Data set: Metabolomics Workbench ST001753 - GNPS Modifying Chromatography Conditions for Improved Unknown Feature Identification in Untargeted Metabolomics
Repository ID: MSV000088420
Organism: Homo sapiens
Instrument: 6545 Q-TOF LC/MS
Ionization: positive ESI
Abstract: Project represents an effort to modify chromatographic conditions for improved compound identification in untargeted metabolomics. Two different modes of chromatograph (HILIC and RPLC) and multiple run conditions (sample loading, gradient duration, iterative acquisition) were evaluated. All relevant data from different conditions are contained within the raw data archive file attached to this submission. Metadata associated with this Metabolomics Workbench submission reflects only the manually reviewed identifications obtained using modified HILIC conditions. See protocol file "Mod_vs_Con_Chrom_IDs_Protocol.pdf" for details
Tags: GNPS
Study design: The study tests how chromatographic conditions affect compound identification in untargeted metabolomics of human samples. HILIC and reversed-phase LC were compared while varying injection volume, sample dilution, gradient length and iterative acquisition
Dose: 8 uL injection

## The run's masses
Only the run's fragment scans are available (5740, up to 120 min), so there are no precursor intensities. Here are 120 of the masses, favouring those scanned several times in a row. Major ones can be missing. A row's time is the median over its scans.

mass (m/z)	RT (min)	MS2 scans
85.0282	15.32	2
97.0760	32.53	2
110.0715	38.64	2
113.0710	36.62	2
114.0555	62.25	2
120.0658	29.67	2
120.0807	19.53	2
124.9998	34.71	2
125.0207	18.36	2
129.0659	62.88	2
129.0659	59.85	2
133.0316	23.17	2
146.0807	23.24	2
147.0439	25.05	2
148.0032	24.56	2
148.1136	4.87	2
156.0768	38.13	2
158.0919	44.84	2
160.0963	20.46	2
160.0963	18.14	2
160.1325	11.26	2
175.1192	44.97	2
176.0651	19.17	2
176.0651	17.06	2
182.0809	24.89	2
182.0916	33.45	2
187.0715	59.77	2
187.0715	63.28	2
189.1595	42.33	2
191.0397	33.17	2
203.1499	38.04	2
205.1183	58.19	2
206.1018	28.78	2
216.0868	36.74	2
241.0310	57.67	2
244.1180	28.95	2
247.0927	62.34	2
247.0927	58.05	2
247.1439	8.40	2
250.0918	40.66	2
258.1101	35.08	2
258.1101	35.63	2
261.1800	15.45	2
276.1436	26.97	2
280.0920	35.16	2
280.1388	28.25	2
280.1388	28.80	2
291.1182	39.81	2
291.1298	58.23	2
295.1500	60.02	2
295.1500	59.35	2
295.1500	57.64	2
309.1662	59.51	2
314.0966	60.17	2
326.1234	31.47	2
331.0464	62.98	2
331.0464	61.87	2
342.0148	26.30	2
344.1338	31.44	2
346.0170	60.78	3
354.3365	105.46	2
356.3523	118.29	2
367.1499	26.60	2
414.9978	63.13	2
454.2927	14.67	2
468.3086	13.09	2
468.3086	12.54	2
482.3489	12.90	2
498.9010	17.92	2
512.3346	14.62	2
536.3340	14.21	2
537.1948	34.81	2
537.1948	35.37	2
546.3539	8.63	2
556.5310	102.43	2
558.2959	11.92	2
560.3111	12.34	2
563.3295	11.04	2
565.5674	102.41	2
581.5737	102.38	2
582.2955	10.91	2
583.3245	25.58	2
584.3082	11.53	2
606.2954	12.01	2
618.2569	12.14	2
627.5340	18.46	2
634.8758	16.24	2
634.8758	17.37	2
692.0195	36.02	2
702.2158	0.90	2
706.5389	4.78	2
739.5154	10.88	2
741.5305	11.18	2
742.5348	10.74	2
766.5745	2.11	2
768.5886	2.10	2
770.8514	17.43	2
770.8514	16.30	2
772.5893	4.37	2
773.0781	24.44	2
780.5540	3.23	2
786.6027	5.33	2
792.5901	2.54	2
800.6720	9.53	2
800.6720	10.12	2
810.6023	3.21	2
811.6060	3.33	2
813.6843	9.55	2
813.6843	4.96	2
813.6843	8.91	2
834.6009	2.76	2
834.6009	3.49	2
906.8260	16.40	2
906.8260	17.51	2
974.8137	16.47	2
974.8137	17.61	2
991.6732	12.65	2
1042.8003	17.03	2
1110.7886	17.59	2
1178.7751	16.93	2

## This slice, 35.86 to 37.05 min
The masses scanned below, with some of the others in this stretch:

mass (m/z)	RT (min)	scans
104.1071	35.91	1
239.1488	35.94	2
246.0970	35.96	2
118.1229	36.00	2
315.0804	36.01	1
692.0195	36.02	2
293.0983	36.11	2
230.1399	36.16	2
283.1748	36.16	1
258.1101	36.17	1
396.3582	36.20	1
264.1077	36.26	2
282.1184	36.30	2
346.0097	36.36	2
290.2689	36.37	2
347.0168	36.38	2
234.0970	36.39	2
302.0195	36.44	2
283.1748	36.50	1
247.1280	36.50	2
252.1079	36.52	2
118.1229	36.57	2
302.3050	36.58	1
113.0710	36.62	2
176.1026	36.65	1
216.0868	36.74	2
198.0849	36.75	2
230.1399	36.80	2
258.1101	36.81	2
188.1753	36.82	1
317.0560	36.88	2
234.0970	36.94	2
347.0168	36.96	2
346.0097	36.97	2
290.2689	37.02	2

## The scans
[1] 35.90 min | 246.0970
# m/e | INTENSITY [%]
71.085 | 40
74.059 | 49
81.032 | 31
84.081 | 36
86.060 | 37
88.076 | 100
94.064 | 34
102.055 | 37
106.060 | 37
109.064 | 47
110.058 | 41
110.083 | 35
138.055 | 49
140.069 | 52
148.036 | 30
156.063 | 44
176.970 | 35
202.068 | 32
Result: Tentative composition C10H16NO6+.

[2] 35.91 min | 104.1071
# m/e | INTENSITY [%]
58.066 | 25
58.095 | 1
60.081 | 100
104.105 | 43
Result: C5H14NO, seen as [M]+; assigned to Choline, C[N+](C)(C)CCO. Class: Organonitrogen compounds.
Fragment ions:
- 60.081 C3H10N+ protonated trimethylamine
Candidates for C5H14NO [M]+, with the chance of each:
- Choline, C[N+](C)(C)CCO 93%
- other 7%

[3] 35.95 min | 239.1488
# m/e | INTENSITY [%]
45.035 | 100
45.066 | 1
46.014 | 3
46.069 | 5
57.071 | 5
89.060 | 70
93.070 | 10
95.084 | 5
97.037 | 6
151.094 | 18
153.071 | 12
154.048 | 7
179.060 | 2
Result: Ion formula C10H23O6+; adduct and structure open. A better scan would help confirm this.

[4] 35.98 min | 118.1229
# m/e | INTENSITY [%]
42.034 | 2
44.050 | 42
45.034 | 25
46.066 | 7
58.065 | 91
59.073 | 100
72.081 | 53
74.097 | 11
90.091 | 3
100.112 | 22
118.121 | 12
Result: Likely N,N-Diethylethanolamine, CCN(CC)CCO (C6H15NO, [M+H]+). Class: Organonitrogen compounds.
Fragment ions:
- 44.050 C2H6N+ (loss of C4H10O)
- 45.034 C2H5O+ (loss of C4H11N)
- 46.066 C2H8N+ (loss of C4H8O)
- 58.065 C3H8N+ (loss of C3H8O)
- 72.081 C4H10N+ (loss of C2H6O)
- 74.097 C4H12N+ (loss of C2H4O)
- 100.112 C6H14N+ (loss of H2O)
- 118.121 C6H16NO+ (precursor)
Candidates for C6H15NO [M+H]+, with the chance of each:
- N,N-Diethylethanolamine, CCN(CC)CCO 80%
- other 20%

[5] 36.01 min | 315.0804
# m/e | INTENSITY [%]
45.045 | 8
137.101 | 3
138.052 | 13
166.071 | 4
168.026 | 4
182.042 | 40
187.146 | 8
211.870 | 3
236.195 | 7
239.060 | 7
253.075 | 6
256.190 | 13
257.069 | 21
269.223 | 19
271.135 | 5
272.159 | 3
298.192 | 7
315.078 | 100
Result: Likely EDTA, O=C(O)CN(CCN(CC(=O)O)CC(=O)O)CC(=O)O (C10H16N2O8, [M+Na]+).

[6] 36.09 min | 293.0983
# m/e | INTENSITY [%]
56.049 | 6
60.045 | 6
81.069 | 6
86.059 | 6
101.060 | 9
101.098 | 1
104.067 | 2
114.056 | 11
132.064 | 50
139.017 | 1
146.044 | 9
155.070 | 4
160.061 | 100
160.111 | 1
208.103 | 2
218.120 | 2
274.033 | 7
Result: EDTA, O=C(O)CN(CCN(CC(=O)O)CC(=O)O)CC(=O)O or a close isomer (C10H16N2O8, [M+H]+). Class: Carboxylic acids and derivatives.
Fragment ions:
- 56.049 C3H6N+
- 60.045 C2H6NO+
- 81.069 C6H9+
- 86.059 C4H8NO+
- 101.060 C5H9O2+
- 114.056 C5H8NO2+
- 132.064 C5H10NO3+
- 146.044 C5H8NO4+
- 155.070 C8H11O3+
- 160.061 C6H10NO4+
Candidates for C10H16N2O8 [M+H]+, with the chance of each:
- EDTA, O=C(O)CN(CCN(CC(=O)O)CC(=O)O)CC(=O)O 45%
- other 55%

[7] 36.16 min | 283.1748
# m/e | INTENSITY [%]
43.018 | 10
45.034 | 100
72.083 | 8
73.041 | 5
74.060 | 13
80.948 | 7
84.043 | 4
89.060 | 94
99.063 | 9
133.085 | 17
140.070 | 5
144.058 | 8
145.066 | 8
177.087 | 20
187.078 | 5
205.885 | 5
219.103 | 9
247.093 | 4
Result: Likely Hexaethylene glycol, OCCOCCOCCOCCOCCOCCO (C12H26O7, [M+H]+). A better scan would help confirm this.
Fragment ions:
- 43.018 C2H3O+
- 45.034 C2H5O+
- 89.060 C4H9O2+ from *CCOCCO
Candidates for C12H26O7 [M+H]+, with the chance of each:
- Hexaethylene glycol, OCCOCCOCCOCCOCCOCCO 81%
- other 19%

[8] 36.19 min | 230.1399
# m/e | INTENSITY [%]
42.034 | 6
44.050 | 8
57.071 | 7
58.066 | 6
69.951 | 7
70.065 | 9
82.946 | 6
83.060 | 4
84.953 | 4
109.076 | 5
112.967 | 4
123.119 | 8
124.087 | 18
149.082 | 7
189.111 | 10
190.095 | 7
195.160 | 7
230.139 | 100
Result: Ion formula C12H16N5+; adduct and structure open. A better scan would help confirm this.
Fragment ions:
- 42.034 C2H4N+
- 44.050 C2H6N+
- 57.071 C4H9+
- 58.066 C3H8N+
- 70.065 C4H8N+
- 83.060 C4H7N2+
- 109.076 C6H9N2+
- 124.087 C6H10N3+
- 149.082 C7H9N4+ (loss of C5H7N)
- 230.139 C12H16N5+ (precursor)

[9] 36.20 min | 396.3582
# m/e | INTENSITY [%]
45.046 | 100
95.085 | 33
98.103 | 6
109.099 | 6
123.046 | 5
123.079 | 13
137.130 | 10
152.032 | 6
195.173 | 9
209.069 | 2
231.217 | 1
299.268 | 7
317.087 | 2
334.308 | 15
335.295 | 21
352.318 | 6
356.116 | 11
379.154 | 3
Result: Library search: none. Formula candidates: C23H46N3O2+ 0.54. Top candidate: [M+H]+ of C23H45N3O2. Under C23H46N3O2+: assigned ions: 335.295 C22H39O2+, 334.308 C22H40NO+, 299.268 C17H35N2O2+, 195.173 C13H23O+, 95.085 C7H11+.

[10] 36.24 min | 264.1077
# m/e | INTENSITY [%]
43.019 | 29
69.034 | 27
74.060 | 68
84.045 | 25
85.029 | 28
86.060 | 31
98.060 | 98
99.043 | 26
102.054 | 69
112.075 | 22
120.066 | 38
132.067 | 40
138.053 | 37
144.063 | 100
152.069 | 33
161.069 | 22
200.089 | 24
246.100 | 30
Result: Ion formula C10H18NO7+; adduct and structure open.
Fragment ions:
- 69.034 C4H5O+
- 74.060 C3H8NO+
- 84.045 C4H6NO+
- 85.029 C4H5O2+
- 86.060 C4H8NO+
- 98.060 C5H8NO+
- 99.043 C5H7O2+
- 102.054 C4H8NO2+
- 112.075 C6H10NO+
- 120.066 C4H10NO3+

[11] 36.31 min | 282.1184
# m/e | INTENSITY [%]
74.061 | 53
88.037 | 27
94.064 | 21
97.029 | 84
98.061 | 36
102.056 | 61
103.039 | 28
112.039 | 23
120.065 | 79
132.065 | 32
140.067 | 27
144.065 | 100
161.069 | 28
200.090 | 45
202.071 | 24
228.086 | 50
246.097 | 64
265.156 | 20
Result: Tentative composition C10H20NO8+. A better scan would help confirm this.
Fragment ions:
- 98.061 C5H8NO+
- 102.056 C4H8NO2+
- 103.039 C4H7O3+
- 112.039 C5H6NO2+
- 120.065 C4H10NO3+
- 132.065 C5H10NO3+
- 144.065 C6H10NO3+
- 202.071 C8H12NO5+
- 228.086 C10H14NO5+ (loss of 3 H2O)
- 246.097 C10H16NO6+ (loss of 2 H2O)

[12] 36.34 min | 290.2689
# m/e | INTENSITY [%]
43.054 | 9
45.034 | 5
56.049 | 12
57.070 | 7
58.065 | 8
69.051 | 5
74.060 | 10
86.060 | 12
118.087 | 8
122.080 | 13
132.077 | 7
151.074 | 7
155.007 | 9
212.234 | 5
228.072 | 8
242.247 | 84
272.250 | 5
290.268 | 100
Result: Likely formula C16H35NO3 ([M+H]+, ion C16H36NO3+). Class: Organonitrogen compounds.
Fragment ions:
- 43.054 C3H7+
- 45.034 C2H5O+
- 56.049 C3H6N+
- 57.070 C4H9+
- 58.065 C3H8N+
- 74.060 C3H8NO+
- 86.060 C4H8NO+
- 118.087 C5H12NO2+
- 242.247 C15H32NO+ (loss of CH4O2)
- 290.268 C16H36NO3+ (precursor)
Candidates for C16H35NO3 [M+H]+, with the chance of each:
- N,N-bis(2-hydroxyethyl)dodecan-1-amine oxide, CCCCCCCCCCCC[N+]([O-])(CCO)CCO 37%
- other 63%

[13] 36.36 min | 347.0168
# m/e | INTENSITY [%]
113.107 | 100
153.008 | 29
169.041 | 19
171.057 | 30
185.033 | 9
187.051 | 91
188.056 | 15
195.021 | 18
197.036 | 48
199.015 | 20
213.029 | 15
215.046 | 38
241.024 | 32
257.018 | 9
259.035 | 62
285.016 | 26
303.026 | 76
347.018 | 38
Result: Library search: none. Formula candidates: C9H14N2NaO7P2+ 0.14. Mass differences fit CO2 to 303.026. Fragments with one fitting formula: 113.107 C6H13N2+.

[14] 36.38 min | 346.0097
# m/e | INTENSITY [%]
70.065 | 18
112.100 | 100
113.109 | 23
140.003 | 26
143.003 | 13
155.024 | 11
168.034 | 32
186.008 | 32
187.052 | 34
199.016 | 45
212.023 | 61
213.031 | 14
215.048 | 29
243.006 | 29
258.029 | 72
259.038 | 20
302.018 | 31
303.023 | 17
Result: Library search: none. No formula scored well. Mass differences fit CO2 to 302.018. Fragments with one fitting formula: 70.065 C4H8N+.

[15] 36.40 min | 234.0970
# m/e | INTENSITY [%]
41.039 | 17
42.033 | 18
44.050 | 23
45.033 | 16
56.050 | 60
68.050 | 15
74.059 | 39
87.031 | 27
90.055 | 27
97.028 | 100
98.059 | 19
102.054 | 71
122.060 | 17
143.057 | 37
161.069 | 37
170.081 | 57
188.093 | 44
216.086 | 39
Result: Ion formula C9H16NO6+; adduct and structure open. Class: Carboxylic acids and derivatives.
Fragment ions:
- 41.039 C3H5+
- 42.033 C2H4N+
- 44.050 C2H6N+
- 45.033 C2H5O+
- 56.050 C3H6N+
- 68.050 C4H6N+
- 74.059 C3H8NO+
- 90.055 C3H8NO2+
- 97.028 C5H5O2+
- 98.059 C5H8NO+
- 122.060 C7H8NO+
- 170.081 C8H12NO3+ (loss of CH2O2 + H2O)
- 216.086 C9H14NO5+ (loss of H2O)

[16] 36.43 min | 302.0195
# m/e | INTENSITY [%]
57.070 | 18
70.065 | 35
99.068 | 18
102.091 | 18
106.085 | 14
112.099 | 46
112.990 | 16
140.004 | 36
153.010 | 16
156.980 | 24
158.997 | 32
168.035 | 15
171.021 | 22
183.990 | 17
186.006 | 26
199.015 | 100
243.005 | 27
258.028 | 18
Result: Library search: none. No formula scored well. Fragments with one fitting formula: 70.065 C4H8N+, 57.070 C4H9+.

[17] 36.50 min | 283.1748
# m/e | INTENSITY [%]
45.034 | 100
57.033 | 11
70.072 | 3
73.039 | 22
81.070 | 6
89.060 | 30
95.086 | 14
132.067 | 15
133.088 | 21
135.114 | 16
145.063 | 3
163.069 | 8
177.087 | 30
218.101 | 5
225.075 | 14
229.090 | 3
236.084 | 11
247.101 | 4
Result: Likely Hexaethylene glycol, OCCOCCOCCOCCOCCOCCO (C12H26O7, [M+H]+). Class: Organooxygen compounds. A better scan would help confirm this.
Fragment ions:
- 45.034 C2H5O+
- 57.033 C3H5O+
- 81.070 C6H9+
- 89.060 C4H9O2+ from *CCOCCO
- 95.086 C7H11+
Candidates for C12H26O7 [M+H]+, with the chance of each:
- Hexaethylene glycol, OCCOCCOCCOCCOCCOCCO 71%
- other 29%

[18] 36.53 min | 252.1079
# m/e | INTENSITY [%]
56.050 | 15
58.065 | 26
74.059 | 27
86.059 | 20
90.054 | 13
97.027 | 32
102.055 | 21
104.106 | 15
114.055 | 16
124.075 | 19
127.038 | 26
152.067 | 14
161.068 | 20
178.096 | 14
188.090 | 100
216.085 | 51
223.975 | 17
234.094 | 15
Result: Likely formula C9H17NO7 ([M+H]+, ion C9H18NO7+).

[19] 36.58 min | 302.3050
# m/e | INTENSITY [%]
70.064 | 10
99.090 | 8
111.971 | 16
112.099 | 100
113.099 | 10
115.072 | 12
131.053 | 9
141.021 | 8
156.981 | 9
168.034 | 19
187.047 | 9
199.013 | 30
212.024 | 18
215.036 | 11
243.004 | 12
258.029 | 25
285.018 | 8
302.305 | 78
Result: Tentative composition C18H40NO2+. Much of the strong signal is not assigned to this ion.

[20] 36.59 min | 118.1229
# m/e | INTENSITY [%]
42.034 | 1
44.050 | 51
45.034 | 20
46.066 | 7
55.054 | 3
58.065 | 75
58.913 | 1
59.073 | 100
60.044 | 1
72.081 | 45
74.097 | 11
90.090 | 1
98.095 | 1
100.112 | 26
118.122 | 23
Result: Likely N,N-Diethylethanolamine, CCN(CC)CCO (C6H15NO, [M+H]+). Class: Organonitrogen compounds.
Fragment ions:
- 44.050 C2H6N+ (loss of C4H10O)
- 45.034 C2H5O+ (loss of C4H11N)
- 46.066 C2H8N+ (loss of C4H8O)
- 58.065 C3H8N+ (loss of C3H8O)
- 72.081 C4H10N+ (loss of C2H6O)
- 74.097 C4H12N+ (loss of C2H4O)
- 100.112 C6H14N+ (loss of H2O)
- 118.122 C6H16NO+ (precursor)
Candidates for C6H15NO [M+H]+, with the chance of each:
- N,N-Diethylethanolamine, CCN(CC)CCO 80%
- other 20%

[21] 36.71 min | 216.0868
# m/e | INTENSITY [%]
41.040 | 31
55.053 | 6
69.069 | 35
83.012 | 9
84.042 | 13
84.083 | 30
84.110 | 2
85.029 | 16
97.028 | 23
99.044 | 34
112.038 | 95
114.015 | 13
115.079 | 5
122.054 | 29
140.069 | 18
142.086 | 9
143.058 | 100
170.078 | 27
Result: Tentative composition C9H14NO5+.

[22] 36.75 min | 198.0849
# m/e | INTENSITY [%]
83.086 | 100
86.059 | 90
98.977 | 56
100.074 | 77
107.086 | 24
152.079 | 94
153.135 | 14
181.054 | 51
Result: Tentative composition C6H13N3NaO3+.

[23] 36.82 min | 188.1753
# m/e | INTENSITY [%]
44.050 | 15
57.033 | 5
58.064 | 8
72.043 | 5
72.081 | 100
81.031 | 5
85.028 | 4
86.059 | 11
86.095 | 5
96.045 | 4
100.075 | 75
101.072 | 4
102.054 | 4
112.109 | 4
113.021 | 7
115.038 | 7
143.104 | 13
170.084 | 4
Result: [M+H]+ of C9H21N3O; best candidate, uncertain: N1-Acetylspermidine, CC(=O)NCCCNCCCCN. Class: Carboximidic acids and derivatives.
Fragment ions:
- 44.050 C2H6N+
- 57.033 C3H5O+
- 58.064 C3H8N+
- 72.043 C3H6NO+
- 72.081 C4H10N+
- 86.059 C4H8NO+
- 100.075 C5H10NO+ (loss of C4H12N2)
- 101.072 C4H9N2O+ (loss of C5H13N)
Candidates for C9H21N3O [M+H]+, with the chance of each:
- N1-Acetylspermidine, CC(=O)NCCCNCCCCN 69%
- other 31%

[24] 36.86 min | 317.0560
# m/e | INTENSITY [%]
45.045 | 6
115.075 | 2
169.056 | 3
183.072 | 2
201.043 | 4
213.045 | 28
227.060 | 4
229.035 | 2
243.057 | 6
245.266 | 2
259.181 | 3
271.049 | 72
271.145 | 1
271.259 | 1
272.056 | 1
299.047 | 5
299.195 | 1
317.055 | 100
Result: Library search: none. Formula candidates: C10H13N4O6S+ 0.11.

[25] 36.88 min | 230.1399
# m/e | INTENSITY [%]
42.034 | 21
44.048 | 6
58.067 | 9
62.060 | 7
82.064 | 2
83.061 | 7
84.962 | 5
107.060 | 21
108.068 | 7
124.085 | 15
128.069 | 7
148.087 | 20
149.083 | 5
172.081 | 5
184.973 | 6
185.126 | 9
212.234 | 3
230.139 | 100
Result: Ion formula C12H16N5+; adduct and structure open. Class: Diazines. A better scan would help confirm this.
Fragment ions:
- 42.034 C2H4N+
- 82.064 C5H8N+
- 83.061 C4H7N2+
- 107.060 C6H7N2+
- 108.068 C6H8N2+•
- 148.087 C8H10N3+ (loss of C4H6N2)
- 149.083 C7H9N4+ (loss of C5H7N)
- 230.139 C12H16N5+ (precursor)

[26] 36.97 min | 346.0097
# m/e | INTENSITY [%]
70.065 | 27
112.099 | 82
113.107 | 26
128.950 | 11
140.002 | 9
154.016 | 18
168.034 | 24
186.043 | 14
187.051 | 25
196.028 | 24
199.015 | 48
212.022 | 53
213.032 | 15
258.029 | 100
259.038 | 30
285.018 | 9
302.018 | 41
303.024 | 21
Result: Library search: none. No formula scored well. Mass differences fit CO2 to 302.018. Fragments with one fitting formula: 113.107 C6H13N2+, 70.065 C4H8N+.

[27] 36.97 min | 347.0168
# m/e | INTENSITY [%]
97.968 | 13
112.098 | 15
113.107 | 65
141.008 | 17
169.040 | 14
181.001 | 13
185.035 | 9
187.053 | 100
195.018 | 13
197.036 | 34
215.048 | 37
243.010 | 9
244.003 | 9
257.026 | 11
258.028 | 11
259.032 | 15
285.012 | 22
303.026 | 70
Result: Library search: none. No formula scored well. Mass differences fit CO2 to 303.026. Fragments with one fitting formula: 113.107 C6H13N2+.

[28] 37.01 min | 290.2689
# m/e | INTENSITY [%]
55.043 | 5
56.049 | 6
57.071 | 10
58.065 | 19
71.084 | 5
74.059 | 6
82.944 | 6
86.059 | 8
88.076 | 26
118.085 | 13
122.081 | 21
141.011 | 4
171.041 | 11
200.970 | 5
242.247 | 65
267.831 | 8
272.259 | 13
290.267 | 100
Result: Likely formula C16H35NO3 ([M+H]+, ion C16H36NO3+).
Fragment ions:
- 56.049 C3H6N+
- 57.071 C4H9+
- 58.065 C3H8N+
- 74.059 C3H8NO+
- 86.059 C4H8NO+
- 88.076 C4H10NO+
- 118.085 C5H12NO2+
- 122.081 C4H12NO3+
- 242.247 C15H32NO+ (loss of CH4O2)
- 272.259 C16H34NO2+ (loss of H2O)
- 290.267 C16H36NO3+ (precursor)

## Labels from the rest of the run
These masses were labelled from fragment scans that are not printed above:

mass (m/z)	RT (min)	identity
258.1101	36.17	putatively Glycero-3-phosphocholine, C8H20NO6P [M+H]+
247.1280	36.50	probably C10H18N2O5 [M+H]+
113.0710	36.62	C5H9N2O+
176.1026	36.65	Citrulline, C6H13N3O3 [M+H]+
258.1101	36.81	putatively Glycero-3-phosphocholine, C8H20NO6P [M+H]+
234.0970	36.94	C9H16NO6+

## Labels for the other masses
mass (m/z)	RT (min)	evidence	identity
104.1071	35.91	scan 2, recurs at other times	Choline, C5H14NO [M]+ (perhaps background, or a peak's tail)
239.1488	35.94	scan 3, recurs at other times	probably C10H23O6+ (perhaps background, or a peak's tail)
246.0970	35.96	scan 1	tentatively C10H16NO6+
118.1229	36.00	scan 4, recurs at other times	likely N,N-Diethylethanolamine, C6H15NO [M+H]+, usually a lab contaminant (perhaps background, or a peak's tail)
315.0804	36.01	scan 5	likely EDTA, C10H16N2O8 [M+Na]+, usually a lab contaminant
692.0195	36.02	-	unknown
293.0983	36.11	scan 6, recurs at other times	EDTA or an isomer, C10H16N2O8 [M+H]+, usually a lab contaminant (perhaps background, or a peak's tail)
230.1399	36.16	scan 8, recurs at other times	probably C12H16N5+ (perhaps background, or a peak's tail)
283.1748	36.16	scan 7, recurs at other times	likely Hexaethylene glycol, C12H26O7 [M+H]+, usually a lab contaminant (perhaps background, or a peak's tail)
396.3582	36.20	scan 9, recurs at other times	unknown (perhaps background, or a peak's tail)
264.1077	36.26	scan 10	C10H18NO7+
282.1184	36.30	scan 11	tentatively C10H20NO8+
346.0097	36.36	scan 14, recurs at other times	unknown (perhaps background, or a peak's tail)
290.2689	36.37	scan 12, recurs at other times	probably C16H35NO3 [M+H]+ (perhaps background, or a peak's tail)
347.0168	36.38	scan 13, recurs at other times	unknown (perhaps background, or a peak's tail)
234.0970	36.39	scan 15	C9H16NO6+
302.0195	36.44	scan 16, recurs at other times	unknown (perhaps background, or a peak's tail)
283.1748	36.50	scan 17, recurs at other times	likely Hexaethylene glycol, C12H26O7 [M+H]+, usually a lab contaminant (perhaps background, or a peak's tail)
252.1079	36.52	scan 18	probably C9H17NO7 [M+H]+
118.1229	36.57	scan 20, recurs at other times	likely N,N-Diethylethanolamine, C6H15NO [M+H]+, usually a lab contaminant (perhaps background, or a peak's tail)
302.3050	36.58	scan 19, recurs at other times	tentatively C18H40NO2+ (the spectrum may be mixed) (perhaps background, or a peak's tail)
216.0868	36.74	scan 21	tentatively C9H14NO5+
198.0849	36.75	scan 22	tentatively C6H13N3NaO3+
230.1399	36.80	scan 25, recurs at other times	probably C12H16N5+ (perhaps background, or a peak's tail)
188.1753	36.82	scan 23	tentatively N1-Acetylspermidine, C9H21N3O [M+H]+
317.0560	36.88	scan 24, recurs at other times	unknown (perhaps background, or a peak's tail)
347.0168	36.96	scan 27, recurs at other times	unknown (perhaps background, or a peak's tail)
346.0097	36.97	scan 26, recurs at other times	unknown (perhaps background, or a peak's tail)
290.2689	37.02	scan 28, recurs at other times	probably C16H35NO3 [M+H]+ (perhaps background, or a peak's tail)